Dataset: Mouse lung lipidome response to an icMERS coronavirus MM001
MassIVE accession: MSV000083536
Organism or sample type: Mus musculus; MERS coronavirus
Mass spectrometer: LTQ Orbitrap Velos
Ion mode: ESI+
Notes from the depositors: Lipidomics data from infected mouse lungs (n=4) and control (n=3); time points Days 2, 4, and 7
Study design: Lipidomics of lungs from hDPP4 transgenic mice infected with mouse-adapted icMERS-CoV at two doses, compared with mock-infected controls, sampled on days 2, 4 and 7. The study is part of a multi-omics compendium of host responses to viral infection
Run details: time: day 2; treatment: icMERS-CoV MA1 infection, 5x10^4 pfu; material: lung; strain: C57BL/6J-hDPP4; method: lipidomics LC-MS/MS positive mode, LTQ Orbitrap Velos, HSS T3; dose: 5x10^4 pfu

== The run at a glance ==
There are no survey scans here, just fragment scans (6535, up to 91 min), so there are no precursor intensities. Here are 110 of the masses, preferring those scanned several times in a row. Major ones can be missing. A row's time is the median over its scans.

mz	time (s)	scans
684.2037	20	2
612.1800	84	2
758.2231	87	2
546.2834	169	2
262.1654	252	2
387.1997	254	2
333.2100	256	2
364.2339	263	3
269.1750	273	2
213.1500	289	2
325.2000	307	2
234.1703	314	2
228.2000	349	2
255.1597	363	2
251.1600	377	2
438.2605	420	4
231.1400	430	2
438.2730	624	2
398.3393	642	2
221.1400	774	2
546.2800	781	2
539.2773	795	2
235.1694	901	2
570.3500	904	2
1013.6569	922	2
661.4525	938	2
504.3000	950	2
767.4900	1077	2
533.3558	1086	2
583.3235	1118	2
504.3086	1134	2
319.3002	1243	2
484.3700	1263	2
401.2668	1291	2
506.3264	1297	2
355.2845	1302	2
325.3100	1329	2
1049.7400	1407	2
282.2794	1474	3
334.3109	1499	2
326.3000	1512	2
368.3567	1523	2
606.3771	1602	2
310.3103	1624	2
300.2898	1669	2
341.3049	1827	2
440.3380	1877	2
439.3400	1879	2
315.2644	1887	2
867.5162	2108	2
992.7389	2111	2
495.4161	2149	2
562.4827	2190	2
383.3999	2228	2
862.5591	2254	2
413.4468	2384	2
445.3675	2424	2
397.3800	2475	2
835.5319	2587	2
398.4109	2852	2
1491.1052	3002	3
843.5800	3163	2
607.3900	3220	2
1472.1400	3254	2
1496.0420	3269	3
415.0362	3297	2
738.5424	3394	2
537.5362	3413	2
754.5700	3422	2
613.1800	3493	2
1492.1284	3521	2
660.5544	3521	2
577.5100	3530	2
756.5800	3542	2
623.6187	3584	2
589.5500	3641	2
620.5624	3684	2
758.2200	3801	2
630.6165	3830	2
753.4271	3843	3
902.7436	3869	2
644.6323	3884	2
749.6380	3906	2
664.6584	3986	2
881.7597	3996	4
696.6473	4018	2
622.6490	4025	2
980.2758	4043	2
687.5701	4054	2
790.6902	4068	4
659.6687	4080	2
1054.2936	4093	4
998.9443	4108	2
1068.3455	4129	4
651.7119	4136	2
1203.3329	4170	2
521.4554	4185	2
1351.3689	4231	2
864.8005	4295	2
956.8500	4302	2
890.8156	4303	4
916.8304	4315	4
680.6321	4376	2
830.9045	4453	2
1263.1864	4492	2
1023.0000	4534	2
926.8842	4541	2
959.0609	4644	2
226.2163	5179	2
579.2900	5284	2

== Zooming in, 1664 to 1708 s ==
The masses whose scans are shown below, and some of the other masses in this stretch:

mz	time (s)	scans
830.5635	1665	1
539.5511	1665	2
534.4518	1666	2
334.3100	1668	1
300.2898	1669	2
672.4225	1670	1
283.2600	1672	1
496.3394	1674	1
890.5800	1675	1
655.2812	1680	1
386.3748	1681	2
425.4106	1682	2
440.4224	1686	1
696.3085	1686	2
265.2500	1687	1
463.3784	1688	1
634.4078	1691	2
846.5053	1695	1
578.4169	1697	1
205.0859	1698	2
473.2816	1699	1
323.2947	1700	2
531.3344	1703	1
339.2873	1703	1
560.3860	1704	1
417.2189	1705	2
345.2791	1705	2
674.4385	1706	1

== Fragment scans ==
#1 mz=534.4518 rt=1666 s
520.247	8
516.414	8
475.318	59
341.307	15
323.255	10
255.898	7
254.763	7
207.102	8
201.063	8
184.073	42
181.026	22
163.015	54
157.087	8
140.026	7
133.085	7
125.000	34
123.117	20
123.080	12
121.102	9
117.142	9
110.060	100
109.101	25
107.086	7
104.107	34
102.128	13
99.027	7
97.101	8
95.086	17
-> Low-mass fragments fit 123.117 C9H15+, 121.102 C9H13+, 107.086 C8H11+, 104.107 C5H14NO+, 102.128 C6H16N+, 97.101 C7H13+, 95.086 C7H11+. Commonly read as 104.107 (choline), though other structures fit.

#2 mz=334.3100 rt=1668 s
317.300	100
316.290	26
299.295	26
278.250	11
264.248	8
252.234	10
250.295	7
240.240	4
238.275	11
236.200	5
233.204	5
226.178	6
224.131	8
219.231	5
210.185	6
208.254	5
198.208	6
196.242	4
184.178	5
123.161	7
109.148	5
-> Best ion formula, uncertain: C22H40NO+. Much of the strong signal is not assigned to this ion.

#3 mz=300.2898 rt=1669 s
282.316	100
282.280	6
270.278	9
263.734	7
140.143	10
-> Best ion formula, uncertain: C18H38NO2+.

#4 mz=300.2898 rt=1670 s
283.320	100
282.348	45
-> Ion formula C18H38NO2+; adduct and structure open. Much of the strong signal is not assigned to this ion.

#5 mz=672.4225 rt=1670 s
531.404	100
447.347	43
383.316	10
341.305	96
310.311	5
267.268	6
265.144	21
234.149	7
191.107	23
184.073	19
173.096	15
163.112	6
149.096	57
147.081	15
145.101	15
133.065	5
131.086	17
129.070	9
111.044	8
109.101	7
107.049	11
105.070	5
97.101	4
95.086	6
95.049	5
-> Losses from the precursor: C2H8NO4P to 531.404. Low-mass fragments fit 145.101 C11H13+, 131.086 C10H11+, 129.070 C10H9+, 109.101 C8H13+, 95.086 C7H11+. Formula candidates: C35H63NO9P+, score 0.15.

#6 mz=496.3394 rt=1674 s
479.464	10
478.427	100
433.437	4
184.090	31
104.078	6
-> Best ion formula, uncertain: C24H51NO7P+. A better scan would help confirm this. Much of the strong signal is not assigned to this ion.

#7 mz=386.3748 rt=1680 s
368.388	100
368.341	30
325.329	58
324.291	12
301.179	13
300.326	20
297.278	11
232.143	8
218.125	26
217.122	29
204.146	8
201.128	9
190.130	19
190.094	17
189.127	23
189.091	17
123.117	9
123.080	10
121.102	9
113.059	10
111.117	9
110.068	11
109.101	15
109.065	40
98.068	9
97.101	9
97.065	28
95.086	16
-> Low-mass fragments fit 123.117 C9H15+, 121.102 C9H13+, 111.117 C8H15+, 109.101 C8H13+, 97.101 C7H13+, 95.086 C7H11+.

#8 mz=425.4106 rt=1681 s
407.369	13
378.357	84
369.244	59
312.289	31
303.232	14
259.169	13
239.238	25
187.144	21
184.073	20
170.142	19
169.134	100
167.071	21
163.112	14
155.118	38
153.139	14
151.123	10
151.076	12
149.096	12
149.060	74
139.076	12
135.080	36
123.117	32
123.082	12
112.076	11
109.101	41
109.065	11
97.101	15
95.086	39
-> Low-mass fragments fit 153.139 C9H17N2+, 151.123 C9H15N2+, 123.117 C9H15+, 123.082 C8H11O+, 109.101 C8H13+, 97.101 C7H13+, 95.086 C7H11+.

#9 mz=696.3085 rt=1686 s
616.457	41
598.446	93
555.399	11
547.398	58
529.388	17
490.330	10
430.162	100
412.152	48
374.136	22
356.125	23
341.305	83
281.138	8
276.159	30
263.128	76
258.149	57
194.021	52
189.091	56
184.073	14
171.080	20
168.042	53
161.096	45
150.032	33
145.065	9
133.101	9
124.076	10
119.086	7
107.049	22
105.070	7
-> Low-mass fragments fit 133.101 C10H13+, 119.086 C9H11+, 105.070 C8H9+.

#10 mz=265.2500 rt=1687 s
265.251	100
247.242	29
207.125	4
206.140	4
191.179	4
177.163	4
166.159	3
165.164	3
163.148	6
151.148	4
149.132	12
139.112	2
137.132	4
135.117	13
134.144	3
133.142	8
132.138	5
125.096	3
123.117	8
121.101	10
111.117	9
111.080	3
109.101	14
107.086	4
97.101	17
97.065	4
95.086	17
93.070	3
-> Ion formula C18H33O+; adduct and structure open. Estimated probability 1.00.
Peaks:
- m/z 93.070 C7H9+
- m/z 95.086 C7H11+
- m/z 97.065 C6H9O+
- m/z 97.101 C7H13+
- m/z 107.086 C8H11+
- m/z 109.101 C8H13+
- m/z 111.080 C7H11O+
- m/z 111.117 C8H15+
- m/z 121.101 C9H13+
- m/z 123.117 C9H15+
- m/z 125.096 C8H13O+
- m/z 135.117 C10H15+
- m/z 137.132 C10H17+
- m/z 139.112 C9H15O+
- m/z 149.132 C11H17+
- m/z 151.148 C11H19+
- m/z 163.148 C12H19+
- m/z 165.164 C12H21+
- m/z 177.163 C13H21+
- m/z 191.179 C14H23+
- m/z 247.242 C18H31+
- m/z 265.251 C18H33O+ (precursor)

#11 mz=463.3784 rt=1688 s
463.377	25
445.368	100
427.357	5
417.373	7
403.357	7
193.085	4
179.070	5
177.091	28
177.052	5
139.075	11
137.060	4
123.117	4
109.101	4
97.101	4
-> Likely formula C29H50O4 ([M+H]+, ion C29H51O4+). Estimated probability 0.86.
Peaks:
- m/z 97.101 C7H13+
- m/z 109.101 C8H13+
- m/z 123.117 C9H15+
- m/z 137.060 C8H9O2+
- m/z 139.075 C8H11O2+
- m/z 177.091 C11H13O2+
- m/z 179.070 C10H11O3+
- m/z 193.085 C11H13O3+
- m/z 403.357 C27H47O2+
- m/z 417.373 C28H49O2+
- m/z 427.357 C29H47O2+
- m/z 445.368 C29H49O3+
- m/z 463.377 C29H51O4+ (precursor)
Ranked candidates for C29H50O4 [M+H]+:
- CC1=C(C)C(=O)C2(CCC(C)(O)CCCC(C)CCCC(C)CCCC(C)C)OC2(C)C1=O: 12%
- Alpha-Tocospiro A, CC(=O)C1(O)C(C)=C(C)C(=O)C12CCC(C)(CCCC(C)CCCC(C)CCCC(C)C)O2: 11%
- CC1=C(CCC(C)(O)CCCC(C)CCCC(C)CCCC(C)C)C(=O)C2(C)OC2(C)C1=O: 11%
- CC(=O)C12OC(C)(CCCC(C)CCCC(C)CCCC(C)C)CCC1(O)C(=O)C(C)=C2C: 5%
- CC1=C2CCC(C)(CCCC(C)CCCC(C)CCCC(C)C)OC23OC3(C)C(C)(O)C1=O: 3%
- something else: 58%

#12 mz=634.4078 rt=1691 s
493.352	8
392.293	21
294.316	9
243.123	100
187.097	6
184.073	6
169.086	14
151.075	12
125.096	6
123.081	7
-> Formula candidates: C32H61NO9P+, score 0.25.

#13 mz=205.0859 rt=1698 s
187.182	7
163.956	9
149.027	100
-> Best ion formula, uncertain: C12H13O3+. Much of the strong signal is not assigned to this ion.

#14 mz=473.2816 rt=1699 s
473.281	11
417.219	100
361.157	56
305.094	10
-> Likely formula C28H41O4P ([M+H]+, ion C28H42O4P+). Estimated probability 0.92.
Peaks:
- m/z 305.094 C16H18O4P+
- m/z 361.157 C20H26O4P+
- m/z 417.219 C24H34O4P+
- m/z 473.281 C28H42O4P+ (precursor)
Ranked candidates for C28H41O4P [M+H]+:
- CC(C)(C)c1cc2c(c(C(C)(C)C)c1)OP(=O)(O)Oc1c-2cc(C(C)(C)C)cc1C(C)(C)C: 49%
- CCCc1cc2c(c(C(C)(C)C)c1)OP(=O)(O)Oc1c(cc(CCC)cc1C(C)(C)C)CC2: 3%
- something else: 48%

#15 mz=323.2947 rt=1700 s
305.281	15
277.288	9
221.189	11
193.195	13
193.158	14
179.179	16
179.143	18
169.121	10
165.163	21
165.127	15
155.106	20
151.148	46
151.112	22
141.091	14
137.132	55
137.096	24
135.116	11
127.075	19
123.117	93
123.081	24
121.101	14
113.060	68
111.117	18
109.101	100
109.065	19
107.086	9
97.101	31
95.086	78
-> Likely formula C21H38O2 ([M+H]+, ion C21H39O2+). Estimated probability 0.81.
Peaks:
- m/z 95.086 C7H11+
- m/z 97.101 C7H13+
- m/z 107.086 C8H11+
- m/z 109.065 C7H9O+
- m/z 109.101 C8H13+
- m/z 111.117 C8H15+
- m/z 113.060 C6H9O2+
- m/z 121.101 C9H13+
- m/z 123.081 C8H11O+
- m/z 123.117 C9H15+
- m/z 127.075 C7H11O2+
- m/z 135.116 C10H15+
- m/z 137.096 C9H13O+
- m/z 137.132 C10H17+
- m/z 141.091 C8H13O2+
- m/z 151.112 C10H15O+
- m/z 151.148 C11H19+
- m/z 155.106 C9H15O2+
- m/z 165.127 C11H17O+
- m/z 165.163 C12H21+
- m/z 169.121 C10H17O2+
- m/z 179.143 C12H19O+
- m/z 179.179 C13H23+
- m/z 193.158 C13H21O+
- m/z 193.195 C14H25+
- m/z 221.189 C15H25O+
- m/z 277.288 C20H37+
Ranked candidates for C21H38O2 [M+H]+:
- 3-Hexadecyl-5-methylfuran-2(5H)-one, CCCCCCCCCCCCCCCCC1=CC(C)OC1=O: 11%
- something else: 89%

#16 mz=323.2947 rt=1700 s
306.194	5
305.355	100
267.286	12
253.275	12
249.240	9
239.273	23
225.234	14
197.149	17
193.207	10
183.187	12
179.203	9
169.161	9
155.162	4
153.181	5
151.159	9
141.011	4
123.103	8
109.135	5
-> Ion formula C21H39O2+; adduct and structure open. A better scan would help confirm this. Much of the strong signal is not assigned to this ion.

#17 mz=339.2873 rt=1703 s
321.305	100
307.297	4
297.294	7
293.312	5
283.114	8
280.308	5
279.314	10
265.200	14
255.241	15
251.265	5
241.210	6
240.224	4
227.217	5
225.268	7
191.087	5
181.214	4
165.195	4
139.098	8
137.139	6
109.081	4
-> Best ion formula, uncertain: C19H40NaO3+. This ion alone may not settle the call.

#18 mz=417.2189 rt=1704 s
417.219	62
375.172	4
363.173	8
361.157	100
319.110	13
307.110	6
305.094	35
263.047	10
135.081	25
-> Losses from the precursor: C4H8 to 361.157. Formula candidates: C24H34O4P+, score 0.16.

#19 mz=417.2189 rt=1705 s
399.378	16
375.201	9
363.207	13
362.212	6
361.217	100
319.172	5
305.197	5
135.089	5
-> Formula candidates: C23H33N2O3S+, score 0.10.

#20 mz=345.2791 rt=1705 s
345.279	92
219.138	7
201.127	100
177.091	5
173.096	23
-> Ion formula C23H37O2+; adduct and structure open. Estimated probability 0.97.
Peaks:
- m/z 173.096 C12H13O+
- m/z 177.091 C11H13O2+
- m/z 201.127 C14H17O+
- m/z 219.138 C14H19O2+
- m/z 345.279 C23H37O2+ (precursor)

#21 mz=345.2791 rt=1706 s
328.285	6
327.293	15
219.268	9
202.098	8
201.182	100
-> Ion formula C23H37O2+; adduct and structure open. A better scan would help confirm this. Much of the strong signal is not assigned to this ion.

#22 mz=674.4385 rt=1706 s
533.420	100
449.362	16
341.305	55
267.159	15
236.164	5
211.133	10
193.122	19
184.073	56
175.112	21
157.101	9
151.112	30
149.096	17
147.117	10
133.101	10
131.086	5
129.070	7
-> Best ion formula, uncertain: C35H65NO9P+. Estimated probability 0.61.
Peaks:
- m/z 129.070 C10H9+
- m/z 131.086 C10H11+
- m/z 133.101 C10H13+
- m/z 147.117 C11H15+
- m/z 149.096 C10H13O+
- m/z 151.112 C10H15O+
- m/z 157.101 C12H13+
- m/z 175.112 C12H15O+
- m/z 184.073 C5H15NO4P+
- m/z 193.122 C12H17O2+
- m/z 211.133 C12H19O3+
- m/z 236.164 C14H22NO2+
- m/z 267.159 C15H23O4+
- m/z 341.305 C21H41O3+
- m/z 449.362 C28H49O4+
- m/z 533.420 C33H57O5+

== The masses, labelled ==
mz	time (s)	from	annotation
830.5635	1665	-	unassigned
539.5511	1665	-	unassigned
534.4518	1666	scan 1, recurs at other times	unassigned (perhaps background, or a peak's tail)
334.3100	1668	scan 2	tentatively C22H40NO+ (the spectrum may be mixed)
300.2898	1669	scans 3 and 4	tentatively C18H38NO2+
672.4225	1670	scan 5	unassigned
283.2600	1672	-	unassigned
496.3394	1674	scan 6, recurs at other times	tentatively C24H51NO7P+ (the spectrum may be mixed) (perhaps background, or a peak's tail)
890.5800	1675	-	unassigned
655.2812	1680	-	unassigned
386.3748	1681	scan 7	unassigned
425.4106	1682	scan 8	unassigned
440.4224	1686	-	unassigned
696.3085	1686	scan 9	unassigned
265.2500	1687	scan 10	C18H33O+
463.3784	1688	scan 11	probably C29H50O4 [M+H]+
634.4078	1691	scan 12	unassigned
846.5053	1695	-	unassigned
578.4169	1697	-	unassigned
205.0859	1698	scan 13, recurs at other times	tentatively C12H13O3+ (the spectrum may be mixed) (perhaps background, or a peak's tail)
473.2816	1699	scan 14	probably C28H41O4P [M+H]+
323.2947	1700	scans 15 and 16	probably C21H38O2 [M+H]+
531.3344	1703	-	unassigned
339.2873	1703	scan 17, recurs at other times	tentatively C19H40NaO3+ (perhaps background, or a peak's tail)
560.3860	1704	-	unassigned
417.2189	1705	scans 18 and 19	unassigned
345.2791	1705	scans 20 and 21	C23H37O2+
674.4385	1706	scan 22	tentatively C35H65NO9P+